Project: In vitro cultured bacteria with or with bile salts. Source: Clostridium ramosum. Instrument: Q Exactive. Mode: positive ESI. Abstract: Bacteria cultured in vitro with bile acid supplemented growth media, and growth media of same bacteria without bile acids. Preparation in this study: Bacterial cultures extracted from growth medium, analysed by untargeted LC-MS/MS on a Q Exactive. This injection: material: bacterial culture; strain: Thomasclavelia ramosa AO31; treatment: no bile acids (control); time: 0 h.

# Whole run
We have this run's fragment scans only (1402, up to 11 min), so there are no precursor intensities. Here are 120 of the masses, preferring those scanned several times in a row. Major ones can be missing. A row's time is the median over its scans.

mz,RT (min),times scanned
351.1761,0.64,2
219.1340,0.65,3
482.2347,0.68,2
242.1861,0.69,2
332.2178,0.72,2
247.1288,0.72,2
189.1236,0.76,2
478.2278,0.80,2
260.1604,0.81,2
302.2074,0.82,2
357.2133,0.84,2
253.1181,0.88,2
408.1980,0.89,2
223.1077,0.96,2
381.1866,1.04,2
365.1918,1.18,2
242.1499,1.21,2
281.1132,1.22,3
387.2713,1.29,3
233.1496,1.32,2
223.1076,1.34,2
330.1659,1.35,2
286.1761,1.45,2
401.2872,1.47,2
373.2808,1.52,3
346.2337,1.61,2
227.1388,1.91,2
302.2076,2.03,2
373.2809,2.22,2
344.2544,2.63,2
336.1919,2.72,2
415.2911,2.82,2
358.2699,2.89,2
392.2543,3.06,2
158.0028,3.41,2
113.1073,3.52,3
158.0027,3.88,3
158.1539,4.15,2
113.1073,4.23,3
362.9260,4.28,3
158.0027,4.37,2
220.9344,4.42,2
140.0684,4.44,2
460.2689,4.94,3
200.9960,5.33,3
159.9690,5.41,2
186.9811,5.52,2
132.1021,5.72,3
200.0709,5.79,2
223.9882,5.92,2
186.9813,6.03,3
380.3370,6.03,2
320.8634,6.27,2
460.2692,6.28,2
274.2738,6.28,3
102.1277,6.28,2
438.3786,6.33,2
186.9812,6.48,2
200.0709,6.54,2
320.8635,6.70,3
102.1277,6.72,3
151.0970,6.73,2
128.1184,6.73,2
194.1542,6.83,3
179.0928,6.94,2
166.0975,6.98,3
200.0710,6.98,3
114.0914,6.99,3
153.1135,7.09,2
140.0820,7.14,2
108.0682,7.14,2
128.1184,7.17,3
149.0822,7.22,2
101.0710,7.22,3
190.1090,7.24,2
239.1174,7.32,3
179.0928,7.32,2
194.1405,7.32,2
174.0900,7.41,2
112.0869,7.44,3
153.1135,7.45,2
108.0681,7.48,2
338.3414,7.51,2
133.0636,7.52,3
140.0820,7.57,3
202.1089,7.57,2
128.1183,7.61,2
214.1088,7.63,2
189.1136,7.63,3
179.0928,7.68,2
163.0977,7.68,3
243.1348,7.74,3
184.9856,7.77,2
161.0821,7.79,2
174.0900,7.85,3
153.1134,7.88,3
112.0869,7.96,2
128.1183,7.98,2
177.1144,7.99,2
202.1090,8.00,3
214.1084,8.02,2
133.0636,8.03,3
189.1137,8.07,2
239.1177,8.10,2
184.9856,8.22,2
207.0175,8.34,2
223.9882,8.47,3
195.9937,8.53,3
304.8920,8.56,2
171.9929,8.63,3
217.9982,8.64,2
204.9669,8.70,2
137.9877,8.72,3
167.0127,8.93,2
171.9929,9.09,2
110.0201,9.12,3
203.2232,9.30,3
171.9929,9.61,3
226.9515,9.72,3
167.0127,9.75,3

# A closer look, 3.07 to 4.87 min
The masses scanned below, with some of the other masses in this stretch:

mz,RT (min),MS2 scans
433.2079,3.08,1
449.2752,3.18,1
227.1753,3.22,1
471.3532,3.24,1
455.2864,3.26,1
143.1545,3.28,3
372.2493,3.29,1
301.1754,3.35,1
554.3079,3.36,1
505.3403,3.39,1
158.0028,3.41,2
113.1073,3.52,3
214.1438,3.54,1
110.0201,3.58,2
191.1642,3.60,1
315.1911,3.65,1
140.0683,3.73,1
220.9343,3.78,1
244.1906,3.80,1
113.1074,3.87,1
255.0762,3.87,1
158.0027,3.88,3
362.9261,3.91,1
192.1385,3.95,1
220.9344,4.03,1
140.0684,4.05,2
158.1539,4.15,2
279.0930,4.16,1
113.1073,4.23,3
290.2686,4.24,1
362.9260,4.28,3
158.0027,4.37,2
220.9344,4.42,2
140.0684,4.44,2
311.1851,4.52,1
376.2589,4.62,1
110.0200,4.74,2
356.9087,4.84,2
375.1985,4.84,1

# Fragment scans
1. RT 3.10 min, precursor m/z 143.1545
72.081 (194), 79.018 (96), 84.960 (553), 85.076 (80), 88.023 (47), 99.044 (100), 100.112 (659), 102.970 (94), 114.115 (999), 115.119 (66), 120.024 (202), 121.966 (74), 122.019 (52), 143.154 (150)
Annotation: C8H19N2+; most likely C8H18N2 as [M+H]+. No structure assigned. Confidence 0.74.
Peaks:
  143.154: C8H19N2+ (precursor)
  100.112: C6H14N+ loss of C2H5N
  85.076: C4H9N2+ loss of C4H10
  72.081: C4H10N+ loss of C4H9N

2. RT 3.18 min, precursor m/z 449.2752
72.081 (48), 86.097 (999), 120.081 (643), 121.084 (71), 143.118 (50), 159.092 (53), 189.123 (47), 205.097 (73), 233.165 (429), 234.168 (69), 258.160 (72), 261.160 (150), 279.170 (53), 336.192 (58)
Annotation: C23H37N4O5+; most likely C23H36N4O5 as [M+H]+. No structure assigned. Confidence 0.92. Class: Polypeptides.
Peaks:
  336.192: C17H26N3O4+
  279.170: C15H23N2O3+
  261.160: C15H21N2O2+
  258.160: C15H20N3O+
  233.165: C14H21N2O+
  205.097: C11H13N2O2+
  189.123: C8H17N2O3+
  159.092: C10H11N2+
  143.118: C7H15N2O+
  120.081: C8H10N+
  86.097: C5H12N+
  72.081: C4H10N+

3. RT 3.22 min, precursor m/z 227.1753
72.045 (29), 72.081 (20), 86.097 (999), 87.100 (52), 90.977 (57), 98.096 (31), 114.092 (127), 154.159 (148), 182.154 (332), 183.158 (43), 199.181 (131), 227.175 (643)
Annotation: The ion is C12H23N2O2+. Confidence 1.00. Class: Carboxylic acids and derivatives.
Peaks:
  227.175: C12H23N2O2+ (precursor)
  199.181: C11H23N2O+ loss of CO
  182.154: C11H20NO+ loss of CH3NO
  154.159: C10H20N+ loss of C2H3NO2
  114.092: C6H12NO+
  86.097: C5H12N+

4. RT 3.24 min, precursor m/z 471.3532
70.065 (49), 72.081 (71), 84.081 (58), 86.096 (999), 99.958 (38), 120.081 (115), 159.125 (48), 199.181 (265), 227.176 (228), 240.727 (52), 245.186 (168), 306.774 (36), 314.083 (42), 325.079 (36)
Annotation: C24H47N4O5+; most likely C24H46N4O5 as [M+H]+. No structure assigned. Confidence 0.96.
Peaks:
  245.186: C12H25N2O3+
  227.176: C12H23N2O2+
  199.181: C11H23N2O+
  159.125: C6H15N4O+
  120.081: C8H10N+
  86.096: C5H12N+
  84.081: C5H10N+
  72.081: C4H10N+
  70.065: C4H8N+

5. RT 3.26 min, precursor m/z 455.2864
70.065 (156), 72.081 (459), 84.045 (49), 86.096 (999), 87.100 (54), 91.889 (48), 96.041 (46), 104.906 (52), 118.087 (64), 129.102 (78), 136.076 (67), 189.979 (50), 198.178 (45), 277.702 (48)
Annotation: The ion is C22H39N4O6+. Confidence 0.99.
Peaks:
  136.076: C8H10NO+
  129.102: C6H13N2O+
  118.087: C5H12NO2+
  86.096: C5H12N+
  84.045: C4H6NO+
  72.081: C4H10N+
  70.065: C4H8N+

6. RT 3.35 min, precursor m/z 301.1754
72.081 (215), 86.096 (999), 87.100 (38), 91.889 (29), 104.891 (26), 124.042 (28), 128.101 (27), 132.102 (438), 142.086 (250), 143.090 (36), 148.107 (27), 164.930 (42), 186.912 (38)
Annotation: C14H25N2O5+; most likely C14H24N2O5 as [M+H]+. No structure assigned. Confidence 0.99. Class: Carboxylic acids and derivatives.
Peaks:
  142.086: C7H12NO2+
  132.102: C6H14NO2+
  86.096: C5H12N+
  72.081: C4H10N+
Ranked candidates for C14H24N2O5 [M+H]+:
  8% CC(=O)C(=O)NC(C(=O)NC(CC(C)C)C(=O)O)C(C)C (in silico)
  4% CC(C)CC(NC(=O)C(CC(C)C)NC(=O)C=O)C(=O)O
  88% not listed

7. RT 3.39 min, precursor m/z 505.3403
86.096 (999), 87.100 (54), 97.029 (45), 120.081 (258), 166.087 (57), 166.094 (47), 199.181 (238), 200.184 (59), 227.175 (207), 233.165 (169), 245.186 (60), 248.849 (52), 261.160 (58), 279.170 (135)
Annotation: [M+H]+ of C27H44N4O5; a weak lead is CC(C)CC(N)C(=O)NC(CC(C)C)C(=O)NC(CC(C)C)C(=O)NC(Cc1ccccc1)C(=O)O or something close to it. Confidence 0.52. Class: Polypeptides.
Peaks:
  279.170: C15H23N2O3+
  261.160: C15H21N2O2+
  245.186: C12H25N2O3+
  233.165: C14H21N2O+
  227.175: C12H23N2O2+
  199.181: C11H23N2O+
  166.087: C9H12NO2+
  120.081: C8H10N+
  86.096: C5H12N+
Ranked candidates for C27H44N4O5 [M+H]+:
  16% CC(C)CC(N)C(=O)NC(CC(C)C)C(=O)NC(CC(C)C)C(=O)NC(Cc1ccccc1)C(=O)O
  6% CCC(C)C(N)C(=O)NC(C(=O)NC(C(=O)NC(Cc1ccccc1)C(=O)O)C(C)CC)C(C)CC
  78% not listed

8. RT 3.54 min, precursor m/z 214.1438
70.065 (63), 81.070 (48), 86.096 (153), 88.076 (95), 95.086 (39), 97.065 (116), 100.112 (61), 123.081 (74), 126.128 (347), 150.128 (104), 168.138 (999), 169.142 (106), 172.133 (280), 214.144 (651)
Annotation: C11H20NO3+; most likely C11H19NO3 as [M+H]+. No structure assigned. Confidence 0.94. Class: Carboxylic acids and derivatives.
Peaks:
  214.144: C11H20NO3+ (precursor)
  172.133: C9H18NO2+ loss of C2H2O
  168.138: C10H18NO+ loss of CH2O2
  150.128: C10H16N+ loss of CH2O2 + H2O
  126.128: C8H16N+ loss of C3H4O3
  123.081: C8H11O+ loss of C3H9NO2
  100.112: C6H14N+
  97.065: C6H9O+
  88.076: C4H10NO+
  86.096: C5H12N+
  81.070: C6H9+
  70.065: C4H8N+
Ranked candidates for C11H19NO3 [M+H]+:
  30% 4-methyl-2-[[(Z)-4-oxopent-2-en-2-yl]amino]pentanoic acid, CC(=O)C=C(C)NC(CC(C)C)C(=O)O
  3% CCC(C)C(NC(C)=CC(C)=O)C(=O)O (in silico)
  67% not listed

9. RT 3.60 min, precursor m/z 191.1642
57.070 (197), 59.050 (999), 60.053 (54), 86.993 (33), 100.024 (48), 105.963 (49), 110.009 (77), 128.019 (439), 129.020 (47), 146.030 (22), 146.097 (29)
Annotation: C10H23O3+; most likely C10H22O3 as [M+H]+. No structure assigned. Confidence 0.92. Class: Organooxygen compounds.
Peaks:
  59.050: C3H7O+
  57.070: C4H9+
Ranked candidates for C10H22O3 [M+H]+:
  27% 1-(1-butoxypropan-2-yloxy)propan-2-ol, CCCCOCC(C)OCC(C)O
  5% 2-(2-butoxypropoxy)propan-1-ol, CCCCOC(C)COC(C)CO
  3% 3-(3-butoxypropoxy)propan-1-ol, CCCCOCCCOCCCO (in silico)
  3% 1-(2-butoxypropoxy)propan-2-ol, CCCCOC(C)COCC(C)O
  62% not listed

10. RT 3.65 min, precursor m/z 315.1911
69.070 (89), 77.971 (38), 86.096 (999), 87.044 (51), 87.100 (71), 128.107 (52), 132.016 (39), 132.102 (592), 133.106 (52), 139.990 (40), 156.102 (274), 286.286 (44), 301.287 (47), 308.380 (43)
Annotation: C15H27N2O5+; most likely C15H26N2O5 as [M+H]+. No structure assigned. Confidence 0.96. Class: Carboxylic acids and derivatives.
Peaks:
  156.102: C8H14NO2+
  132.102: C6H14NO2+
  128.107: C7H14NO+
  87.044: C4H7O2+
  86.096: C5H12N+
  69.070: C5H9+

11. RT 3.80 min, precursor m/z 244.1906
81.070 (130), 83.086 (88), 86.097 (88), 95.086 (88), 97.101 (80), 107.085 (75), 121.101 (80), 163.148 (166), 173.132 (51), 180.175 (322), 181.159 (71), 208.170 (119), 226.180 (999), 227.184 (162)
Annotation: C13H26NO3+; most likely C13H25NO3 as [M+H]+. No structure assigned. Confidence 0.97. Class: Fatty Acyls.
Peaks:
  226.180: C13H24NO2+ loss of H2O
  208.170: C13H22NO+ loss of 2 H2O
  181.159: C12H21O+ loss of CH5NO2
  180.175: C12H22N+ loss of CH2O2 + H2O
  173.132: C13H17+
  163.148: C12H19+
  121.101: C9H13+
  107.085: C8H11+
  97.101: C7H13+
  95.086: C7H11+
  86.097: C5H12N+
  83.086: C6H11+
  81.070: C6H9+
Ranked candidates for C13H25NO3 [M+H]+:
  21% 13-amino-13-oxotridecanoic acid, NC(=O)CCCCCCCCCCCC(=O)O (in silico)
  79% not listed

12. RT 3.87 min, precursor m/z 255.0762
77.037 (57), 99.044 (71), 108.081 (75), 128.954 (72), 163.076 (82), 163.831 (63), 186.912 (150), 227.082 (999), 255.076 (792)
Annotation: C14H11N2O3+; most likely C14H10N2O3 as [M+H]+. No structure assigned. Confidence 0.94.
Peaks:
  255.076: C14H11N2O3+ (precursor)
  227.082: C13H11N2O2+ loss of CO
Ranked candidates for C14H10N2O3 [M+H]+:
  28% 9H-Pyrido(3,4-b)indole-3-carboxylic acid, 1-acetyl-, CC(=O)c1nc(C(=O)O)cc2c1[nH]c1ccccc12
  4% 5-methyl-4-oxo-1H-1,10-phenanthroline-2-carboxylic acid, Cc1cc2cccnc2c2[nH]c(C(=O)O)cc(=O)c12
  68% not listed

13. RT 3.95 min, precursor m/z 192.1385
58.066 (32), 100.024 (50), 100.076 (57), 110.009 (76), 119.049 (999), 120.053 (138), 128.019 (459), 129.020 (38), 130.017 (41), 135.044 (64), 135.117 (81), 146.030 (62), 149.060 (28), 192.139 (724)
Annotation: The ion is C12H18NO+. Confidence 1.00. Class: Benzene and substituted derivatives.
Peaks:
  192.139: C12H18NO+ (precursor)
  135.117: C10H15+ loss of C2H3NO
  119.049: C8H7O+ loss of C4H11N
  100.076: C5H10NO+ loss of C7H8

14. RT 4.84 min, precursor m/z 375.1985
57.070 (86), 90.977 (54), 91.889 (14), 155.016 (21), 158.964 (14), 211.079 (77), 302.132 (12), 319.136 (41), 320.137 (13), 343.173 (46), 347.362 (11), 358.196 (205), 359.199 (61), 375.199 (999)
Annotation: C22H31O3S+; most likely C22H30O3S as [M+H]+. No structure assigned. Confidence 0.74. Class: Benzene and substituted derivatives.
Peaks:
  375.199: C22H31O3S+ (precursor)
  358.196: C22H30O2S+•
  343.173: C21H27O2S+ loss of CH4O
  319.136: C18H23O3S+ loss of C4H8
  211.079: C11H15O2S+
  155.016: C7H7O2S+
  57.070: C4H9+
Ranked candidates for C22H30O3S [M+H]+:
  36% Cc1cc(O)c(C(C)(C)C)cc1S(=O)c1cc(C(C)(C)C)c(O)cc1C
  18% Cc1cc(S(=O)c2cc(C)c(O)c(C(C)(C)C)c2)cc(C(C)(C)C)c1O
  46% not listed

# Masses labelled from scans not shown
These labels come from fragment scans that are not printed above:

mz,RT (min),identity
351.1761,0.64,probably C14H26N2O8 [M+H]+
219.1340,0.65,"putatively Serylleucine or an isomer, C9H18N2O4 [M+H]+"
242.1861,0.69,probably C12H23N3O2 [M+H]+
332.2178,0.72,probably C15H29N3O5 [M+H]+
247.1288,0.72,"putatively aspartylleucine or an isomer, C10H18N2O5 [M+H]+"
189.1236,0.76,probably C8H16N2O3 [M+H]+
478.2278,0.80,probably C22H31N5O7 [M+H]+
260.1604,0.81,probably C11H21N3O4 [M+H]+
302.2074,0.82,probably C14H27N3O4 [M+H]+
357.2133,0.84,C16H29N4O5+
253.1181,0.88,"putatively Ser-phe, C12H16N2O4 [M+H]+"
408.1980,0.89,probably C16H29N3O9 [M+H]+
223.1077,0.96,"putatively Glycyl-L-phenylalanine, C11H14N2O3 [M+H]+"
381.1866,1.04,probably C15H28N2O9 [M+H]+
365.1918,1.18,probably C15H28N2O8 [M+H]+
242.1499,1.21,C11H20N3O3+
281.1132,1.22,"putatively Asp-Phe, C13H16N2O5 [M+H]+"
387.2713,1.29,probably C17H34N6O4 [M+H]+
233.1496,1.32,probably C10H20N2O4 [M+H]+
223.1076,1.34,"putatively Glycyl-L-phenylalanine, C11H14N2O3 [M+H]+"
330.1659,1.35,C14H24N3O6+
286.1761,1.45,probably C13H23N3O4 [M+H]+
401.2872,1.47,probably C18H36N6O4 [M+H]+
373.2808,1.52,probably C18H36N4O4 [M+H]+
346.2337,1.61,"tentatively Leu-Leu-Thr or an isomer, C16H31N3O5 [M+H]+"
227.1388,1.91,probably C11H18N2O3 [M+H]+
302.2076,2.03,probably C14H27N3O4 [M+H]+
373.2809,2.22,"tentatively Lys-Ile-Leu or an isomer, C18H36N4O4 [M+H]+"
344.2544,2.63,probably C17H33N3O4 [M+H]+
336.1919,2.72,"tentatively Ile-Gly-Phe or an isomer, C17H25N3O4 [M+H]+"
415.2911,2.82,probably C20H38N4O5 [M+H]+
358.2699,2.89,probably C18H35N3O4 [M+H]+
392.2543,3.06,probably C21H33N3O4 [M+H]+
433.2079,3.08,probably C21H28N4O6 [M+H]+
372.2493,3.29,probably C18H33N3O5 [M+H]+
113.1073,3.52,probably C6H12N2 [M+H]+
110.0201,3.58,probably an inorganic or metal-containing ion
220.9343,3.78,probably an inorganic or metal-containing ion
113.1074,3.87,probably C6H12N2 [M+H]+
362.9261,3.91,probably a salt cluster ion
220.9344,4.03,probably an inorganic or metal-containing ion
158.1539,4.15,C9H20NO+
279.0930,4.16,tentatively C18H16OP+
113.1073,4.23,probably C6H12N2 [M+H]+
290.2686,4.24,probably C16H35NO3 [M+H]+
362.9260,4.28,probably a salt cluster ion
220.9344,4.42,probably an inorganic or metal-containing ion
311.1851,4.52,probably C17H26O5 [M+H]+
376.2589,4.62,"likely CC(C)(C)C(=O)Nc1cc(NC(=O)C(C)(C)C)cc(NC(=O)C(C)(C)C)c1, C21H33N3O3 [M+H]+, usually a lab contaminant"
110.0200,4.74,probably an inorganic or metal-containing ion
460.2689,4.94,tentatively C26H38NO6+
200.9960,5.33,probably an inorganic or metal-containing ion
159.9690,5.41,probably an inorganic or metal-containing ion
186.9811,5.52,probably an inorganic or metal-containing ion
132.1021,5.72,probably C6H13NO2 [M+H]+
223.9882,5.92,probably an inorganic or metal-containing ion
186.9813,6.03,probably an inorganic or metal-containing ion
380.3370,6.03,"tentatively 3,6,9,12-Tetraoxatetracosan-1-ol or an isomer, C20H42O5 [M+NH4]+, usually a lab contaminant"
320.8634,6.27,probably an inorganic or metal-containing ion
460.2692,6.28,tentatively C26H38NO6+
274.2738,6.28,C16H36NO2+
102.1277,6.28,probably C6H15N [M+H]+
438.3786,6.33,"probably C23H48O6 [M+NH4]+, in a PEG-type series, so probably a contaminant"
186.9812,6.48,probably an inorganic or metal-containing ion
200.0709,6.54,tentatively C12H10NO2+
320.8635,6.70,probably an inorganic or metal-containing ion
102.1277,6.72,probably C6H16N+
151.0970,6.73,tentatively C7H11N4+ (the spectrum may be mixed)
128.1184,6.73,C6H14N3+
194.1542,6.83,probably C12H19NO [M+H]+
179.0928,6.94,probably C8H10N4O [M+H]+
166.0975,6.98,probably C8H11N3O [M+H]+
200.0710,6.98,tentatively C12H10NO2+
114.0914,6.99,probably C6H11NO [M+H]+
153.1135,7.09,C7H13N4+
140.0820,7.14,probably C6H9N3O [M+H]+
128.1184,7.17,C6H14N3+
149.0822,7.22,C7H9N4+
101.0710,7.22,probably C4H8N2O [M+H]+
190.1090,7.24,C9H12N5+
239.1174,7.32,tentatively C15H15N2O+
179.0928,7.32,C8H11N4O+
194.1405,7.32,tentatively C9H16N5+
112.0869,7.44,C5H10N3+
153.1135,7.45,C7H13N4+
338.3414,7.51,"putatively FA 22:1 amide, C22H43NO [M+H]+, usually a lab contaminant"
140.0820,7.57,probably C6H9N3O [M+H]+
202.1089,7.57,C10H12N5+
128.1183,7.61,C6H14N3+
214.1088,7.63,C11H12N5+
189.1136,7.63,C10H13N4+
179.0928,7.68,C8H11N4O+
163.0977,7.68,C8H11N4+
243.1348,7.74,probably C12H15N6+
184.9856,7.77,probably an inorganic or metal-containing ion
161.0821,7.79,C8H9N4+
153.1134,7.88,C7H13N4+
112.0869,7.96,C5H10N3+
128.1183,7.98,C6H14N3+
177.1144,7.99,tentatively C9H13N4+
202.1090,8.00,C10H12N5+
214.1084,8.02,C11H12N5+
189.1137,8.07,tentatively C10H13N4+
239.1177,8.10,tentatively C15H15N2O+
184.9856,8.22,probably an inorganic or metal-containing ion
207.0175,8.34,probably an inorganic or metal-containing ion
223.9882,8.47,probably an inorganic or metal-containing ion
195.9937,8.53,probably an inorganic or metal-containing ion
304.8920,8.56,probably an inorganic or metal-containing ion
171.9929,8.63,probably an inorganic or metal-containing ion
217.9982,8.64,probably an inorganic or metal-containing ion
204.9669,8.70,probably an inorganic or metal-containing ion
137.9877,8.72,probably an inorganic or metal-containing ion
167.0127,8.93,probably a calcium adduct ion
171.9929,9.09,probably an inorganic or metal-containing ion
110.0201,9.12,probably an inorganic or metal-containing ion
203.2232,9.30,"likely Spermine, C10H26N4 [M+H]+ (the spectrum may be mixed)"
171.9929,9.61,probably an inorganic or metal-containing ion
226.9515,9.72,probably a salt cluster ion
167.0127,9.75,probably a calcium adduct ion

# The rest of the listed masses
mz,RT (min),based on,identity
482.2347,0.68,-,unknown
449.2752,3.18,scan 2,probably C23H36N4O5 [M+H]+
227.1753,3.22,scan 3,C12H23N2O2+
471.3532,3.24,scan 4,probably C24H46N4O5 [M+H]+
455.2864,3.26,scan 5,C22H39N4O6+
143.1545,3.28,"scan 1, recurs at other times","probably C8H18N2 [M+H]+ (perhaps background, or a peak's tail)"
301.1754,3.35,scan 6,probably C14H24N2O5 [M+H]+
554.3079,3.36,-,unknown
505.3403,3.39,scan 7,"tentatively CC(C)CC(N)C(=O)NC(CC(C)C)C(=O)NC(CC(C)C)C(=O)NC(Cc1ccccc1)C(=O)O or an isomer, C27H44N4O5 [M+H]+"
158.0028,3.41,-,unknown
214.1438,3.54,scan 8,probably C11H19NO3 [M+H]+
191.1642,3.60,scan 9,probably C10H22O3 [M+H]+
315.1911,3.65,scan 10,probably C15H26N2O5 [M+H]+
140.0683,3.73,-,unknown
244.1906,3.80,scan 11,probably C13H25NO3 [M+H]+
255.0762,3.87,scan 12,probably C14H10N2O3 [M+H]+
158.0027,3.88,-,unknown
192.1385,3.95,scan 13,C12H18NO+
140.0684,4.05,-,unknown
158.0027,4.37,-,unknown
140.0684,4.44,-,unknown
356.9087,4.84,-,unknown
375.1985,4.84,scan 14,probably C22H30O3S [M+H]+
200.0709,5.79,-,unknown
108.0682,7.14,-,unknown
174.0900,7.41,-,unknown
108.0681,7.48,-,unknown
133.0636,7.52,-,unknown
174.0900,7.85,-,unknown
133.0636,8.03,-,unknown